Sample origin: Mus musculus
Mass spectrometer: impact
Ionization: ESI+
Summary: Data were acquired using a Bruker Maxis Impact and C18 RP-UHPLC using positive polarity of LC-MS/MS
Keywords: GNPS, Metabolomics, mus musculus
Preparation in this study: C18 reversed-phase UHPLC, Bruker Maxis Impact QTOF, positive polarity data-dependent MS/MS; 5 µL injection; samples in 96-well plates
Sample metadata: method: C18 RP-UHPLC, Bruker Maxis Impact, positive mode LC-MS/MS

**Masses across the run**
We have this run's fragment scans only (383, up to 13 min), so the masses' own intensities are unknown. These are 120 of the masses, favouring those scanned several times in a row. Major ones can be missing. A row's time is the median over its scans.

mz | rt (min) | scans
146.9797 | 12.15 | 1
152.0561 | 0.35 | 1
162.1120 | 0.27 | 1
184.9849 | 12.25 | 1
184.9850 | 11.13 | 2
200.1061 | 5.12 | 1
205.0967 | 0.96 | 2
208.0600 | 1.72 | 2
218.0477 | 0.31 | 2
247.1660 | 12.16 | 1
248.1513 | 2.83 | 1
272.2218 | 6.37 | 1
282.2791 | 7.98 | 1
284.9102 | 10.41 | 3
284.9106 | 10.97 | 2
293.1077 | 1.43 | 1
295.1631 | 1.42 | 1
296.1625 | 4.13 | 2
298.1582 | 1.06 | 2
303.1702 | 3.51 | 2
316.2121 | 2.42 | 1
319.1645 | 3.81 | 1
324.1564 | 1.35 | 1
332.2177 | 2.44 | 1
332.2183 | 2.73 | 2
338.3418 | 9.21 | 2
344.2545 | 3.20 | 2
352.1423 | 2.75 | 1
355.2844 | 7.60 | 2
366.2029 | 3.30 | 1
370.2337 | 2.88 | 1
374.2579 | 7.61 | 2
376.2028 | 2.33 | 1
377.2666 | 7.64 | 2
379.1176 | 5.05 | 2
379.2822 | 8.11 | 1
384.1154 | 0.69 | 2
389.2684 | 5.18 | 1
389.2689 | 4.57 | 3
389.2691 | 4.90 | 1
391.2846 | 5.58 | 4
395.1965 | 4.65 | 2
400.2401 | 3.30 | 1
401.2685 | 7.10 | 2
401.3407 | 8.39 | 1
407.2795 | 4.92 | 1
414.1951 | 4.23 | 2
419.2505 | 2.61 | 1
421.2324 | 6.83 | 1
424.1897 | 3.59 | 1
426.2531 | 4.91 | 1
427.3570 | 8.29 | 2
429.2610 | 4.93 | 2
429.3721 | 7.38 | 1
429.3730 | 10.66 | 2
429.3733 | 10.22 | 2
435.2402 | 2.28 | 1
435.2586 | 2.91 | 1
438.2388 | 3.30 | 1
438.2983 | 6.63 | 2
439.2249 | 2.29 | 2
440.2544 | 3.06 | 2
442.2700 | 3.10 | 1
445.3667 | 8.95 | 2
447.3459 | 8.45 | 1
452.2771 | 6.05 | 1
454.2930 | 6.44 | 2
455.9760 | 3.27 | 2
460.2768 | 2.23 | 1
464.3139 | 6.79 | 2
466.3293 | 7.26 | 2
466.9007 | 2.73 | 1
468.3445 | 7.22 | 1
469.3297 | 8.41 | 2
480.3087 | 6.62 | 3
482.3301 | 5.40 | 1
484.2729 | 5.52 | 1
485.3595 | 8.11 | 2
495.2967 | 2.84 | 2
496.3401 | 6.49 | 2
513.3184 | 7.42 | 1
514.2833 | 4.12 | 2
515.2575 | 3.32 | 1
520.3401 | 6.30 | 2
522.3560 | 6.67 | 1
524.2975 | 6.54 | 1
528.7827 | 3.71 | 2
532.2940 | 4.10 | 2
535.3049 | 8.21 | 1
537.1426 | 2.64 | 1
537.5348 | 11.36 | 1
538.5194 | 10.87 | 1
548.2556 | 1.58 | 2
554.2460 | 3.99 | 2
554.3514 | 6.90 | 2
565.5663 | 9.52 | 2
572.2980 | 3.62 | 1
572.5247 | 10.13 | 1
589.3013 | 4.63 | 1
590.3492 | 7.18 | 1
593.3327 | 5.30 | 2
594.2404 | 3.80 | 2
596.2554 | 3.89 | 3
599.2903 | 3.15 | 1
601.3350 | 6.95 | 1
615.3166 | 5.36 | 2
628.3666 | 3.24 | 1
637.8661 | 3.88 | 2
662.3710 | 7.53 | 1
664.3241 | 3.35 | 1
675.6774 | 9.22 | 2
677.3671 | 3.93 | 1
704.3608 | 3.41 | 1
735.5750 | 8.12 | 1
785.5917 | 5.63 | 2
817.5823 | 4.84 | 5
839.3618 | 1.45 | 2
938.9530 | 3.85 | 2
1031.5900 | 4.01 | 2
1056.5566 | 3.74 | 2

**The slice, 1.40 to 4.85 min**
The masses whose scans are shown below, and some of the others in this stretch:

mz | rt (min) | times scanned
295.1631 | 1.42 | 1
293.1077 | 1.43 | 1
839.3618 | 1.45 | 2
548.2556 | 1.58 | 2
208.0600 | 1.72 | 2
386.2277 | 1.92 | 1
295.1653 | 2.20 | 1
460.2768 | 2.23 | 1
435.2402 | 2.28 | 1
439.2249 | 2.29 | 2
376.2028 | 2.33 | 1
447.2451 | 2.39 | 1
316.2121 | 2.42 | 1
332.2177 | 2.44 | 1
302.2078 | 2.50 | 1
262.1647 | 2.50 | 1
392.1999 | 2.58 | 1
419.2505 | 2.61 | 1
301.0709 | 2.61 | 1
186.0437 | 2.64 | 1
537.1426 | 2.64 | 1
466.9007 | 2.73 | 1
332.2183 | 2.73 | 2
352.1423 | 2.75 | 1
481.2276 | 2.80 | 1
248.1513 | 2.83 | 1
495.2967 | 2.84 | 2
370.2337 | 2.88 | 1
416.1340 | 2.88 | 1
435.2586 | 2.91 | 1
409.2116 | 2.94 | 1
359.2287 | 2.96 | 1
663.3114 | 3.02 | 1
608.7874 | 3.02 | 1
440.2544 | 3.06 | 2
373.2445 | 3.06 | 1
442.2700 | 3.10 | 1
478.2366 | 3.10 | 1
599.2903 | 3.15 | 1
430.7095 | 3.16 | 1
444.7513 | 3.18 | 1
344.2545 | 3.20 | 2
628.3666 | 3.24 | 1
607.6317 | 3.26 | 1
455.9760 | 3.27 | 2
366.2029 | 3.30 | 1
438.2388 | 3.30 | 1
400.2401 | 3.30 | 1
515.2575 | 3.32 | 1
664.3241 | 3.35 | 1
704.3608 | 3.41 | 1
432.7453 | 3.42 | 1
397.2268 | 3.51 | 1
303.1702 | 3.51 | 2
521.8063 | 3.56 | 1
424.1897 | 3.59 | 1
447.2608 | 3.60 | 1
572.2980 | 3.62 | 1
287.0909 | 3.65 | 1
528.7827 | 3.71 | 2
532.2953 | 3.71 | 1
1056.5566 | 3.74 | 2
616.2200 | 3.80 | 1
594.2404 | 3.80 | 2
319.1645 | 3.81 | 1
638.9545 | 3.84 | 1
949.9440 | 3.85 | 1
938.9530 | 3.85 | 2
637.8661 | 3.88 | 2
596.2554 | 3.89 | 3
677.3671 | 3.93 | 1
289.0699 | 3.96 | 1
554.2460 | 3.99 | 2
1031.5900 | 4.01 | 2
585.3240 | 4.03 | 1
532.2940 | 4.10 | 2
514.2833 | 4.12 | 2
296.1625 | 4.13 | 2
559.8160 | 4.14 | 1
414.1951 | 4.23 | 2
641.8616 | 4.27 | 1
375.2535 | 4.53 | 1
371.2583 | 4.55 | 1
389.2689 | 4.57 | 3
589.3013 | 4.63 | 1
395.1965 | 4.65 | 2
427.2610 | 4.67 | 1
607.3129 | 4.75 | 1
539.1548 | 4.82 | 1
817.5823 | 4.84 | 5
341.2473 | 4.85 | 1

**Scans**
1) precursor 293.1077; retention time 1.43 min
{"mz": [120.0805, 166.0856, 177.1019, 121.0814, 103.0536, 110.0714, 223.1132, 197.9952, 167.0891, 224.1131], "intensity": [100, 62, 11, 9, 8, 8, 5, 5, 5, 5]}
Formula candidates: C13H17N4O2S+ 0.14. By mass alone: 120.0805 C8H10N+, 103.0536 C8H7+.

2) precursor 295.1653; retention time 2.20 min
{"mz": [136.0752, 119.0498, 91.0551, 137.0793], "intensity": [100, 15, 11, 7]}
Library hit: H-Tyr-Ile-OH; C15H22N2O4; [M+H]+; CCC(C)C(NC(=O)C(N)Cc1ccc(O)cc1)C(=O)O. The isomer H-Tyr-Leu-OH (CC(C)CC(NC(=O)C(N)Cc1ccc(O)cc1)C(=O)O) fits about as well. (Organic acids and derivatives > Carboxylic acids and derivatives).
Peak formulas, by exact mass:
- 136.0752: C8H10NO+
- 119.0498: C8H7O+

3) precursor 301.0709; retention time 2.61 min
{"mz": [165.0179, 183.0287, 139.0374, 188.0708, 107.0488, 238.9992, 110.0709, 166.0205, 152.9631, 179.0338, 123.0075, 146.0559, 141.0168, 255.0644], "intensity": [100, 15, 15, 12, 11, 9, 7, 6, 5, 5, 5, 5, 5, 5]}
Composition C16H13O6+; not identified further. (p = 0.99).
Peak formulas, by exact mass:
- 255.0644: C15H11O4+ (CH2O2 lost)
- 183.0287: C8H7O5+
- 179.0338: C9H7O4+
- 165.0179: C8H5O4+
- 107.0488: C7H7O+

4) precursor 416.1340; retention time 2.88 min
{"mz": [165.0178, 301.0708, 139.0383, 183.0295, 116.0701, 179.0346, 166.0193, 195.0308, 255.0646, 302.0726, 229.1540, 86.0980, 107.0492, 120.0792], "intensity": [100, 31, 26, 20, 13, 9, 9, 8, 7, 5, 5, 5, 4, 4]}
Ion C21H22NO8+, likely [M+H]+ of C21H21NO8; structure open. (p = 0.96). Class: Flavonoids.
Peak formulas, by exact mass:
- 301.0708: C16H13O6+
- 255.0646: C15H11O4+
- 165.0178: C8H5O4+
- 139.0383: C7H7O3+
- 116.0701: C5H10NO2+
- 107.0492: C7H7O+

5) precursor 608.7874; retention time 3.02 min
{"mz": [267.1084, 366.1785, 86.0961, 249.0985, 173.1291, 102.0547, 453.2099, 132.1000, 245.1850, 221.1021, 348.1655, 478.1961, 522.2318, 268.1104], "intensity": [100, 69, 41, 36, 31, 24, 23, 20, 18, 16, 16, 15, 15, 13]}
By mass alone: 102.0547 C4H8NO2+, 86.0961 C5H12N+.

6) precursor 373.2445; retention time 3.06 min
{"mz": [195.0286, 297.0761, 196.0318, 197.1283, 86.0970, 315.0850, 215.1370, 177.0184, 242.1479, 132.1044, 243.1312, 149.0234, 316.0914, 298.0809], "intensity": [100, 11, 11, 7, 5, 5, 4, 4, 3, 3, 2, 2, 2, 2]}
Ion C17H33N4O5+, likely [M+H]+ of C17H32N4O5; structure open. This scan alone may not settle the call. (p = 0.92).
Peak formulas, by exact mass:
- 197.1283: C10H17N2O2+
- 195.0286: C9H7O5+
- 177.0184: C9H5O4+
- 86.0970: C5H12N+

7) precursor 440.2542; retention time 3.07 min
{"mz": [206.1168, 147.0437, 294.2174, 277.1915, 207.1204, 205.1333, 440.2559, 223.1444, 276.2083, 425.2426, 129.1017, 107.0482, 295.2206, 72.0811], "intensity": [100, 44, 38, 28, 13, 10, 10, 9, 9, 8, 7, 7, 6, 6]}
Ion C25H34N3O4+, likely [M+H]+ of C25H33N3O4; structure open. (p = 0.97). Class: Cinnamic acids and derivatives.
Chance of each structure for C25H33N3O4 [M+H]+:
- NCCCCN(CCCNC(=O)CCc1ccc(O)cc1)C(=O)C=Cc1ccc(O)cc1 (in silico): 13%
- O=C(C=Cc1ccc(O)cc1)NCCCCNCCCNC(=O)CCc1ccc(O)cc1 (in silico): 9%
- other: 78%
Peak formulas, by exact mass:
- 440.2559: precursor
- 294.2174: C16H28N3O2+
- 277.1915: C16H25N2O2+
- 223.1444: C12H19N2O2+
- 206.1168: C12H16NO2+
- 205.1333: C12H17N2O+
- 147.0437: C9H7O2+
- 129.1017: C6H13N2O+
- 107.0482: C7H7O+
- 72.0811: C4H10N+

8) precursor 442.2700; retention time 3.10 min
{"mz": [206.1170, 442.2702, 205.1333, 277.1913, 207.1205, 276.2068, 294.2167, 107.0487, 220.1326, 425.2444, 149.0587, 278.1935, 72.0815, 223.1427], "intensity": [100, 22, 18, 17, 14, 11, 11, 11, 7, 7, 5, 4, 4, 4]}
Ion C25H36N3O4+, likely [M+H]+ of C25H35N3O4; structure open. (p = 0.88). Class: Phenols.
Chance of each structure for C25H35N3O4 [M+H]+:
- NCCCCN(CCCNC(=O)CCc1ccc(O)cc1)C(=O)CCc1ccc(O)cc1 (in silico): 11%
- O=C(CCc1ccc(O)cc1)NCCCCNCCCNC(=O)CCc1ccc(O)cc1 (in silico): 5%
- other: 84%
Peak formulas, by exact mass:
- 442.2702: precursor
- 425.2444: C25H33N2O4+ (NH3 lost)
- 294.2167: C16H28N3O2+
- 277.1913: C16H25N2O2+
- 276.2068: C16H26N3O+
- 220.1326: C13H18NO2+
- 206.1170: C12H16NO2+
- 205.1333: C12H17N2O+
- 149.0587: C9H9O2+
- 107.0487: C7H7O+

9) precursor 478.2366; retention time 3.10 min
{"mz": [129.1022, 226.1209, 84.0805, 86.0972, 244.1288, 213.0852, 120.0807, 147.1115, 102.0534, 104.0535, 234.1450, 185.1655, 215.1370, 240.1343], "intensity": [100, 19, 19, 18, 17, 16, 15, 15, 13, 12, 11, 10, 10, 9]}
By mass alone: 129.1022 C6H13N2O+, 120.0807 C8H10N+, 84.0805 C5H10N+.

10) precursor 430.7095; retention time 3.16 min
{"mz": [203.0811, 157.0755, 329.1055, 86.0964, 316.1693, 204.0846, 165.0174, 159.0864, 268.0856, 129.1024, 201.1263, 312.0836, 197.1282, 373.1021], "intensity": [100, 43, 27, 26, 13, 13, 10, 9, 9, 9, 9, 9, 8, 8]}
By mass alone: 157.0755 C10H9N2+, 129.1024 C6H13N2O+, 86.0964 C5H12N+.

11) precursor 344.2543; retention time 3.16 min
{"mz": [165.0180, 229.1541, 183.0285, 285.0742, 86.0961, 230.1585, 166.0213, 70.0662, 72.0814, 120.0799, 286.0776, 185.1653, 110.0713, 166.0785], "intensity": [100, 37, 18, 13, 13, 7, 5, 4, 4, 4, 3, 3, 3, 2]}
Ion C17H34N3O4+, likely [M+H]+ of C17H33N3O4; structure open. (p = 0.89).
Peak formulas, by exact mass:
- 229.1541: C11H21N2O3+
- 165.0180: C8H5O4+
- 86.0961: C5H12N+

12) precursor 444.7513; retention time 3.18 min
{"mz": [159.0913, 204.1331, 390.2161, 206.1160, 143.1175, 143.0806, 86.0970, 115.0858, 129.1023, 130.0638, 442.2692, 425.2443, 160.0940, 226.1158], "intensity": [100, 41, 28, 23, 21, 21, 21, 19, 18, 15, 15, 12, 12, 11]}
By mass alone: 159.0913 C10H11N2+, 143.1175 C7H15N2O+, 143.0806 C6H11N2O2+, 129.1023 C6H13N2O+, 115.0858 C5H11N2O+, 86.0970 C5H12N+.

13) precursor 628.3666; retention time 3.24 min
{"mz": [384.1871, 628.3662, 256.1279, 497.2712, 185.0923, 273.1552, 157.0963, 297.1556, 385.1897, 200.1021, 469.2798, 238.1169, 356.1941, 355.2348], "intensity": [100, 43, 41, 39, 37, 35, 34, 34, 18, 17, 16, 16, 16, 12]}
Ion C28H50N7O9+, likely [M+H]+ of C28H49N7O9; structure open. (p = 0.89). Class: Polypeptides.
Peak formulas, by exact mass:
- 628.3662: precursor
- 384.1871: C16H26N5O6+
- 356.1941: C17H28N2O6+•
- 297.1556: C13H21N4O4+
- 273.1552: C11H21N4O4+
- 256.1279: C11H18N3O4+
- 238.1169: C9H14N6O2+•
- 200.1021: C8H14N3O3+
- 185.0923: C8H13N2O3+
- 157.0963: C7H13N2O2+

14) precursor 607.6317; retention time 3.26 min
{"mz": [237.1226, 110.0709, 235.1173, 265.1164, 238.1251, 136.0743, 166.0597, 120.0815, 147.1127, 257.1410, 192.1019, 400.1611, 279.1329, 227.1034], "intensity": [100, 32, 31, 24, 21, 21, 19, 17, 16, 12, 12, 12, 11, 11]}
By mass alone: 147.1127 C6H15N2O2+, 110.0709 C5H8N3+.

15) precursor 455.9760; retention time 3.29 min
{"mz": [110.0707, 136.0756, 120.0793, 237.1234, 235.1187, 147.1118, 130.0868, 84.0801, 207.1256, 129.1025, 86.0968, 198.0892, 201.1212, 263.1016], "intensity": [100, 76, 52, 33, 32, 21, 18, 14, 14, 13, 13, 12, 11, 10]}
By mass alone: 147.1118 C6H15N2O2+, 136.0756 C8H10NO+, 129.1025 C6H13N2O+, 110.0707 C5H8N3+, 86.0968 C5H12N+, 84.0801 C5H10N+.

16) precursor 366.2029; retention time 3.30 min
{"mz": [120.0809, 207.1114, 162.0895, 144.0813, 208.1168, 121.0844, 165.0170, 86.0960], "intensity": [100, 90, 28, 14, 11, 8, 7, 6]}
Ion C18H28N3O5+, likely [M+H]+ of C18H27N3O5; structure open.

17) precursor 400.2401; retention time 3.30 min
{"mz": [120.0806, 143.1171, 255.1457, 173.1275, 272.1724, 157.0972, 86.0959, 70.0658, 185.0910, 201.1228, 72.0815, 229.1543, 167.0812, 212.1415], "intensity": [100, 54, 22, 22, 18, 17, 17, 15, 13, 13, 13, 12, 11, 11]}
By mass alone: 167.0812 C8H11N2O2+, 157.0972 C7H13N2O2+, 120.0806 C8H10N+, 86.0959 C5H12N+.

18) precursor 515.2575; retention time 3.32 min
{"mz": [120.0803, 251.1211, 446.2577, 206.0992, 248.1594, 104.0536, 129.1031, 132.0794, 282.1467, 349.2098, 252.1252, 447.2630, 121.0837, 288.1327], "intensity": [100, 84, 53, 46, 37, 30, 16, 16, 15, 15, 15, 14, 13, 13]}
By mass alone: 120.0803 C8H10N+.

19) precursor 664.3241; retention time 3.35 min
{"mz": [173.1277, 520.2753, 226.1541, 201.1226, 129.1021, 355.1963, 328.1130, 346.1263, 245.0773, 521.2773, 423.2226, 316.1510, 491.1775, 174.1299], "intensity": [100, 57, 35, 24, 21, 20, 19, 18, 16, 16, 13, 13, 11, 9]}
By mass alone: 129.1021 C6H13N2O+.

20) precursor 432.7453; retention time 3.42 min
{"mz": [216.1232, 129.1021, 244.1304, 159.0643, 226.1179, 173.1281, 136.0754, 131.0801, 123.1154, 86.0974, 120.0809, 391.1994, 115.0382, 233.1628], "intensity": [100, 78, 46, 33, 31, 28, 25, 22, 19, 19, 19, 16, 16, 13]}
By mass alone: 173.1281 C8H17N2O2+, 136.0754 C8H10NO+, 129.1021 C6H13N2O+, 120.0809 C8H10N+, 115.0382 C5H7O3+.

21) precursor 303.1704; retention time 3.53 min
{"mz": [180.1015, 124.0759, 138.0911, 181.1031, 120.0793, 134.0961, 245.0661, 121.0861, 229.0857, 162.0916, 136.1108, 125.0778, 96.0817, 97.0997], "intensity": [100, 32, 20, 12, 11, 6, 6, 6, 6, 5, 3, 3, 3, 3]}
Ion formula probably C17H23N2O3+. (p = 0.53).
Peak formulas, by exact mass:
- 229.0857: C14H13O3+ (C3H10N2 lost)
- 180.1015: C10H14NO2+
- 162.0916: C10H12NO+
- 138.0911: C8H12NO+
- 134.0961: C9H12N+
- 124.0759: C7H10NO+
- 121.0861: C5H13O3+

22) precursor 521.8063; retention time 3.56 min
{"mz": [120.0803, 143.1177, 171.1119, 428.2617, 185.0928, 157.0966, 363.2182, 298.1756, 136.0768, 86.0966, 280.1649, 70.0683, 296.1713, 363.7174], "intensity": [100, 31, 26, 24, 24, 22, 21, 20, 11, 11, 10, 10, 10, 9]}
By mass alone: 143.1177 C7H15N2O+, 120.0803 C8H10N+, 86.0966 C5H12N+.

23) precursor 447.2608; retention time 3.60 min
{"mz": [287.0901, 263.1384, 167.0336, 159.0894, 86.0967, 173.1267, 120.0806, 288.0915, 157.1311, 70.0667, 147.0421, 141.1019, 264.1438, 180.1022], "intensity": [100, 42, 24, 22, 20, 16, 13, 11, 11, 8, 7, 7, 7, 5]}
Ion C23H35N4O5+, likely [M+H]+ of C23H34N4O5; structure open. This scan alone may not settle the call. (p = 0.73).
Chance of each structure for C23H34N4O5 [M+H]+:
- CC(C)CC(NC(=O)C(C)N)C(=O)N1CCCC1C(=O)NC(Cc1ccccc1)C(=O)O: 12%
- CCC(C)C(NC(=O)C(C)N)C(=O)N1CCCC1C(=O)NC(Cc1ccccc1)C(=O)O (in silico): 5%
- other: 83%
Peak formulas, by exact mass:
- 287.0901: C16H15O5+
- 263.1384: C14H19N2O3+
- 180.1022: C10H14NO2+
- 167.0336: C8H7O4+
- 141.1019: C7H13N2O+
- 120.0806: C8H10N+
- 86.0967: C5H12N+

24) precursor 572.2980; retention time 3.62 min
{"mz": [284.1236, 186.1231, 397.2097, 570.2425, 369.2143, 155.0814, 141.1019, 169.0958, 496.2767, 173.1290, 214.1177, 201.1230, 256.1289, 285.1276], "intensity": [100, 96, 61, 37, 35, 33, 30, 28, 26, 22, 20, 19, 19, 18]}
By mass alone: 155.0814 C7H11N2O2+, 141.1019 C7H13N2O+.

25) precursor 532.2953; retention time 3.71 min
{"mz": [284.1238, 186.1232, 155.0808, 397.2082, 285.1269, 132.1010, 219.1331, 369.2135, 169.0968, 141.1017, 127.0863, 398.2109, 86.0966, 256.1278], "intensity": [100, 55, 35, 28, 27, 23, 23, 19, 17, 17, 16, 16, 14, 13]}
Composition C26H46NO8S+; not identified further. This scan alone may not settle the call.

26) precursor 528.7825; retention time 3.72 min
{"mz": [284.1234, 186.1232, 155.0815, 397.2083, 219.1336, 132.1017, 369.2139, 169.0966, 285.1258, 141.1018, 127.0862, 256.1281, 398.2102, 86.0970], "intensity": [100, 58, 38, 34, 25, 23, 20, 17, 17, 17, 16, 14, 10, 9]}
By mass alone: 155.0815 C7H11N2O2+, 141.1018 C7H13N2O+, 132.1017 C6H14NO2+, 127.0862 C6H11N2O+, 86.0970 C5H12N+.

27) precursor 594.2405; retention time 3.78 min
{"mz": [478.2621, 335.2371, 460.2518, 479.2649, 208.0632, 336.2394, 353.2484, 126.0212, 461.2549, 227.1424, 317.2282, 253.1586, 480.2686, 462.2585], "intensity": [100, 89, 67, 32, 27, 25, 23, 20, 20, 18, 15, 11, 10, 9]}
Ion C26H44NO10S2+, likely [M+H]+ of C26H43NO10S2; structure open. (p = 0.86).
Chance of each structure for C26H43NO10S2 [M+H]+:
- CC(CCC(=O)NCCS(=O)(=O)O)C1CCC2C3C(=O)CC4CC(OS(=O)(=O)O)CCC4(C)C3CC(O)C12C (in silico): 4%
- CC(CCC(=O)NCCS(=O)(=O)O)C1CCC2C3C(OS(=O)(=O)O)CC4CC(=O)CCC4(C)C3CC(O)C12C (in silico): 3%
- CC(CCC(=O)NCCS(=O)(=O)O)C1CCC2C3C(O)CC4CC(=O)CCC4(C)C3CC(OS(=O)(=O)O)C12C (in silico): 3%
- other: 90%
Peak formulas, by exact mass:
- 478.2621: C22H40NO10+
- 460.2518: C22H38NO9+
- 353.2484: C24H33O2+
- 335.2371: C24H31O+
- 317.2282: C21H33S+
- 253.1586: C18H21O+
- 227.1424: C16H19O+
- 208.0632: C7H14NO4S+
- 126.0212: C2H8NO3S+

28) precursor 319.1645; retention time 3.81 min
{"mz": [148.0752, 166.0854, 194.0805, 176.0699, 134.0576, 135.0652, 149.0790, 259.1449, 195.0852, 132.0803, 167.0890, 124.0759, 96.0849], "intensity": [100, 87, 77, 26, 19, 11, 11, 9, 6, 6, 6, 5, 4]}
Ion C17H23N2O4+, likely [M+H]+ of C17H22N2O4; structure open. (p = 0.88).
Peak formulas, by exact mass:
- 194.0805: C10H12NO3+
- 176.0699: C10H10NO2+
- 166.0854: C9H12NO2+
- 148.0752: C9H10NO+
- 135.0652: C5H11O4+
- 132.0803: C9H10N+
- 124.0759: C7H10NO+

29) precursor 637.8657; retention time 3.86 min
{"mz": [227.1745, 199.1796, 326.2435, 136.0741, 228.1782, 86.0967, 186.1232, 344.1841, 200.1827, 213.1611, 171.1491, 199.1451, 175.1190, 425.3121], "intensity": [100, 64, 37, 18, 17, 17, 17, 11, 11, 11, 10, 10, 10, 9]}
By mass alone: 171.1491 C9H19N2O+, 86.0967 C5H12N+.

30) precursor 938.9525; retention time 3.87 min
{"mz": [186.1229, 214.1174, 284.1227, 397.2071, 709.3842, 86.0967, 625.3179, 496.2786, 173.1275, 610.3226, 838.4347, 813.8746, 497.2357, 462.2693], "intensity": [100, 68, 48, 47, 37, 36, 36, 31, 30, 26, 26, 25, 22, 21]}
By mass alone: 86.0967 C5H12N+.

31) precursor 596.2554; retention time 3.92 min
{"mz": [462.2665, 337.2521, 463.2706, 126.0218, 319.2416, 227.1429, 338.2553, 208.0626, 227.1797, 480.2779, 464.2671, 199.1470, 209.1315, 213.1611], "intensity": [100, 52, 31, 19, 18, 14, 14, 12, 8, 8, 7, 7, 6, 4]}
Composition C26H46NO10S2+; not identified further.

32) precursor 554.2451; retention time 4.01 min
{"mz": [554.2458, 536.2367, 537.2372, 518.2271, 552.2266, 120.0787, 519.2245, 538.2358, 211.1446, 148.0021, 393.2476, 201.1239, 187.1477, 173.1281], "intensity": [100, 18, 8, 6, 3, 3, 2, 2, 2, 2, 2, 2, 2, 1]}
By mass alone: 173.1281 C8H17N2O2+.

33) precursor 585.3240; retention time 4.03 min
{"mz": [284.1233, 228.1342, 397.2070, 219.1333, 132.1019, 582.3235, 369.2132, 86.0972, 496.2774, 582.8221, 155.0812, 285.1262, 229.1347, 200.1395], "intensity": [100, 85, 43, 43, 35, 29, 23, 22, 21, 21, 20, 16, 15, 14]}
Ion formula probably C26H45N6O9+. (p = 0.69).
Peak formulas, by exact mass:
- 397.2070: C18H29N4O6+
- 369.2132: C17H29N4O5+
- 284.1233: C12H18N3O5+
- 228.1342: C10H18N3O3+
- 219.1333: C9H19N2O4+
- 200.1395: C9H18N3O2+
- 155.0812: C7H11N2O2+
- 132.1019: C6H14NO2+
- 86.0972: C5H12N+

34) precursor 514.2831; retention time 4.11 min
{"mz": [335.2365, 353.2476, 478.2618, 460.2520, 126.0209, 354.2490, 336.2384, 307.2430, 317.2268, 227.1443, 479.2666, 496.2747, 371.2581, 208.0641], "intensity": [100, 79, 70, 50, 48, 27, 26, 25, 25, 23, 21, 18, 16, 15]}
Tentatively 7-oxo-taurodeoxycholate, CC(CCC(=O)NCCS(=O)(=O)O)C1CCC2C3C(=O)CC4CC(O)CCC4(C)C3CC(O)C12C (C26H43NO7S, [M+H]+). (p = 0.69). Class: Steroids and steroid derivatives.
Chance of each structure for C26H43NO7S [M+H]+:
- 7-oxo-taurodeoxycholate, CC(CCC(=O)NCCS(=O)(=O)O)C1CCC2C3C(=O)CC4CC(O)CCC4(C)C3CC(O)C12C: 69%
- other: 31%
Peak formulas, by exact mass:
- 478.2618: C26H40NO5S+ (2 H2O lost)
- 460.2520: C26H38NO4S+ (3 H2O lost)
- 371.2581: C24H35O3+
- 353.2476: C24H33O2+
- 335.2365: C24H31O+
- 317.2268: C24H29+
- 208.0641: C7H14NO4S+
- 126.0209: C2H8NO3S+

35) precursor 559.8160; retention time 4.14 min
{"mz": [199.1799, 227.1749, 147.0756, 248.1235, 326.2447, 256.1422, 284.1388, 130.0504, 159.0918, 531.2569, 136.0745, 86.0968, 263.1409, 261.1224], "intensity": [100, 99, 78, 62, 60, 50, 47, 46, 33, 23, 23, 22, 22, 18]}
By mass alone: 159.0918 C10H11N2+, 147.0756 C5H11N2O3+, 86.0968 C5H12N+.

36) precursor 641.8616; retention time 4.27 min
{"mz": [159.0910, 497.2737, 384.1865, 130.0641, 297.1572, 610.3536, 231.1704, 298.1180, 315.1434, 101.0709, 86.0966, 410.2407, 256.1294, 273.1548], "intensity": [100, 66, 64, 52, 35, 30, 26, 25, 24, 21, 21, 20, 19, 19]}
By mass alone: 159.0910 C10H11N2+, 101.0709 C4H9N2O+, 86.0966 C5H12N+.

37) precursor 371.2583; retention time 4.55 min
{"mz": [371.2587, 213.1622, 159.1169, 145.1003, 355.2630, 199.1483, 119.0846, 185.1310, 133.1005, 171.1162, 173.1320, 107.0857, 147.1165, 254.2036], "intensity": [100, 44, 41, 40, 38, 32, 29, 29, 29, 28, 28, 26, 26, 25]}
Composition C24H35O3+; not identified further. (p = 1.00). Class: Steroids and steroid derivatives.
Peak formulas, by exact mass:
- 371.2587: precursor
- 199.1483: C15H19+
- 173.1320: C13H17+
- 171.1162: C13H15+
- 159.1169: C12H15+
- 147.1165: C11H15+
- 145.1003: C11H13+
- 133.1005: C10H13+
- 119.0846: C9H11+
- 107.0857: C8H11+

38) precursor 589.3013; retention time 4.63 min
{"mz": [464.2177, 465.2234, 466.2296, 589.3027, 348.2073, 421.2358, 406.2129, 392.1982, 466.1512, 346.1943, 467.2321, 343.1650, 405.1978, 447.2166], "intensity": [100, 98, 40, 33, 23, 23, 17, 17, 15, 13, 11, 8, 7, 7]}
Ion C33H41N4O6+, likely [M+H]+ of C33H40N4O6; structure open. (p = 0.87). Class: Tetrapyrroles and derivatives.
Chance of each structure for C33H40N4O6 [M+H]+:
- CC=C1C(=CC2=NC(=Cc3[nH]c(CC4NC(=O)C(CC)=C4C)c(C)c3CCC(=O)O)C(CCC(=O)O)=C2C)NC(=O)C1C (in silico): 13%
- other: 87%
Peak formulas, by exact mass:
- 589.3027: precursor
- 465.2234: C26H31N3O5+•
- 464.2177: C26H30N3O5+
- 447.2166: C28H31O5+
- 421.2358: C27H33O4+
- 348.2073: C22H26N3O+
- 343.1650: C19H23N2O4+

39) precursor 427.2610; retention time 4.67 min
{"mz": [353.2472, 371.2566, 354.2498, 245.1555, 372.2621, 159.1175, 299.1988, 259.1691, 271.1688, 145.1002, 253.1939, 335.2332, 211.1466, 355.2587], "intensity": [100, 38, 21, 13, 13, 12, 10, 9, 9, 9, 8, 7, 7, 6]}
By mass alone: 145.1002 C11H13+.

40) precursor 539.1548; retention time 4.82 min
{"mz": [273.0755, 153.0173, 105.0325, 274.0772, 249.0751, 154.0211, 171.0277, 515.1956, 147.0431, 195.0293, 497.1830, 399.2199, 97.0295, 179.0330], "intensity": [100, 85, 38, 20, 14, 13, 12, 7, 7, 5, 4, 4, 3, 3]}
[M+H]+ of C28H26O11; probably O=C(OCC1OC(Oc2cc(O)c3c(c2)OC(c2ccc(O)cc2)CC3=O)C(O)C(O)C1O)c1ccccc1 or a near isomer. (p = 0.71). Class: Flavonoids.
Peak formulas, by exact mass:
- 273.0755: C15H13O5+
- 249.0751: C13H13O5+
- 195.0293: C9H7O5+
- 171.0277: C7H7O5+
- 153.0173: C7H5O4+
- 147.0431: C9H7O2+
- 105.0325: C7H5O+

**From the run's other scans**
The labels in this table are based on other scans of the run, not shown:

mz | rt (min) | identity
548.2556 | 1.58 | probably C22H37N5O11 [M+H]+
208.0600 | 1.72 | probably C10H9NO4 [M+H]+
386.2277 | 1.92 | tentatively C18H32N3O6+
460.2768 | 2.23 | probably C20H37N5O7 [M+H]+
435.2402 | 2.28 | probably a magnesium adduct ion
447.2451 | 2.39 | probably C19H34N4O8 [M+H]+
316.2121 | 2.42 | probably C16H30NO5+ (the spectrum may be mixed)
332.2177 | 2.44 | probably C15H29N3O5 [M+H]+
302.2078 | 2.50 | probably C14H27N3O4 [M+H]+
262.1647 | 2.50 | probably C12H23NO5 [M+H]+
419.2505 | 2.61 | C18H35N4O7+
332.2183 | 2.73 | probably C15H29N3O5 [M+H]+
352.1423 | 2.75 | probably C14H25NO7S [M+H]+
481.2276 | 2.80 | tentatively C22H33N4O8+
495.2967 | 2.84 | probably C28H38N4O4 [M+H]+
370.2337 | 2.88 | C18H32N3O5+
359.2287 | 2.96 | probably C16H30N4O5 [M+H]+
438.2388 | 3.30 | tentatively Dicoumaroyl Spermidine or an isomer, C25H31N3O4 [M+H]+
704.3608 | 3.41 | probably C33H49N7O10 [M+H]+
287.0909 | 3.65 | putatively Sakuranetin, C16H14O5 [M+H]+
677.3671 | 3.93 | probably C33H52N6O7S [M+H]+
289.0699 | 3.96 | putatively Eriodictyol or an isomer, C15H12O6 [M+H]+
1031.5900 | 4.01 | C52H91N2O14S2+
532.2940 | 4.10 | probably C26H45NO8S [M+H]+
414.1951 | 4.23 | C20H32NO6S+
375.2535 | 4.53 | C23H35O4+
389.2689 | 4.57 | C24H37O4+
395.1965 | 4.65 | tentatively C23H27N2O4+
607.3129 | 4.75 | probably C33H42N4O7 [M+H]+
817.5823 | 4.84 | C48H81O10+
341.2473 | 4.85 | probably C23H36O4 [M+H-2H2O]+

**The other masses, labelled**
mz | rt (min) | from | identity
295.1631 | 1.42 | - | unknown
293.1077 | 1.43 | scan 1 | unknown
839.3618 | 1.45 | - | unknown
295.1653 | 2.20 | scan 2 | putatively H-Tyr-Ile-OH or an isomer, C15H22N2O4 [M+H]+
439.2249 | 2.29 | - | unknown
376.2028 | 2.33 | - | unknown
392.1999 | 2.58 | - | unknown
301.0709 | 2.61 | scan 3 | C16H13O6+
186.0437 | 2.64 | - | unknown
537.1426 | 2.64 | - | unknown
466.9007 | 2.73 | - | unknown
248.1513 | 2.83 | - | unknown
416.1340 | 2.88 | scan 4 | probably C21H21NO8 [M+H]+
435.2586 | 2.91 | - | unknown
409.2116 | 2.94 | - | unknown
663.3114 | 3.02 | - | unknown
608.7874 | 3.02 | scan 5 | unknown
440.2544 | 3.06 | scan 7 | probably C25H33N3O4 [M+H]+
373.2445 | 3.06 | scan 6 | probably C17H32N4O5 [M+H]+
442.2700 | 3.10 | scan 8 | probably C25H35N3O4 [M+H]+
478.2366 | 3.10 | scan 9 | unknown
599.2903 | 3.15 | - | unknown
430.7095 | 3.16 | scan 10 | unknown
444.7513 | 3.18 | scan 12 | unknown
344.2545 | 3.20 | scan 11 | probably C17H33N3O4 [M+H]+
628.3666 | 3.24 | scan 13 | probably C28H49N7O9 [M+H]+
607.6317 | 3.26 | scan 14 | unknown
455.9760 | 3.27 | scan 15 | unknown
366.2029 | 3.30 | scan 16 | probably C18H27N3O5 [M+H]+
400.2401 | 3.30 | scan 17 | unknown
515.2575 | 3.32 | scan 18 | unknown
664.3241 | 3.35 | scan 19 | unknown
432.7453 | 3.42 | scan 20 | unknown
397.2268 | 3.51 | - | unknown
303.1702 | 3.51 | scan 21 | tentatively C17H23N2O3+
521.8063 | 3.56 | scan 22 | unknown
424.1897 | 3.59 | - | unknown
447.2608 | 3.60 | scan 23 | probably C23H34N4O5 [M+H]+
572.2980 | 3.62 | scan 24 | unknown
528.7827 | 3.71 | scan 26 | unknown
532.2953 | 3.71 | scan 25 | probably C26H46NO8S+
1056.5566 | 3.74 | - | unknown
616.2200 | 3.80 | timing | probably [M+Na]+ of the molecule that gives 594.2404 (C26H43NO10S2)
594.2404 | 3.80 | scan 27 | probably C26H43NO10S2 [M+H]+
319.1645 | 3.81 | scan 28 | probably C17H22N2O4 [M+H]+
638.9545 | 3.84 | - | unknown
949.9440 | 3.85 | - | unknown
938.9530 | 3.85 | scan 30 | unknown
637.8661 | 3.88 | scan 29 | unknown
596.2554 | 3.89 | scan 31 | probably C26H46NO10S2+
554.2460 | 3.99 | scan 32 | unknown
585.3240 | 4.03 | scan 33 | tentatively C26H45N6O9+
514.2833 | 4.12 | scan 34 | tentatively 7-oxo-taurodeoxycholate, C26H43NO7S [M+H]+
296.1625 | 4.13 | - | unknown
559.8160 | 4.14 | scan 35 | unknown
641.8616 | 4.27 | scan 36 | unknown
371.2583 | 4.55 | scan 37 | C24H35O3+
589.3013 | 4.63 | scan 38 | probably C33H40N4O6 [M+H]+
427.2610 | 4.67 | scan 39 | unknown
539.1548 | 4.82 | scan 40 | likely O=C(OCC1OC(Oc2cc(O)c3c(c2)OC(c2ccc(O)cc2)CC3=O)C(O)C(O)C1O)c1ccccc1 or an isomer, C28H26O11 [M+H]+

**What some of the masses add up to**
- At 3.80 min, 2 masses probably come from one molecule, C26H43NO10S2: 594.2404 [M+H]+ and 616.2200 [M+Na]+.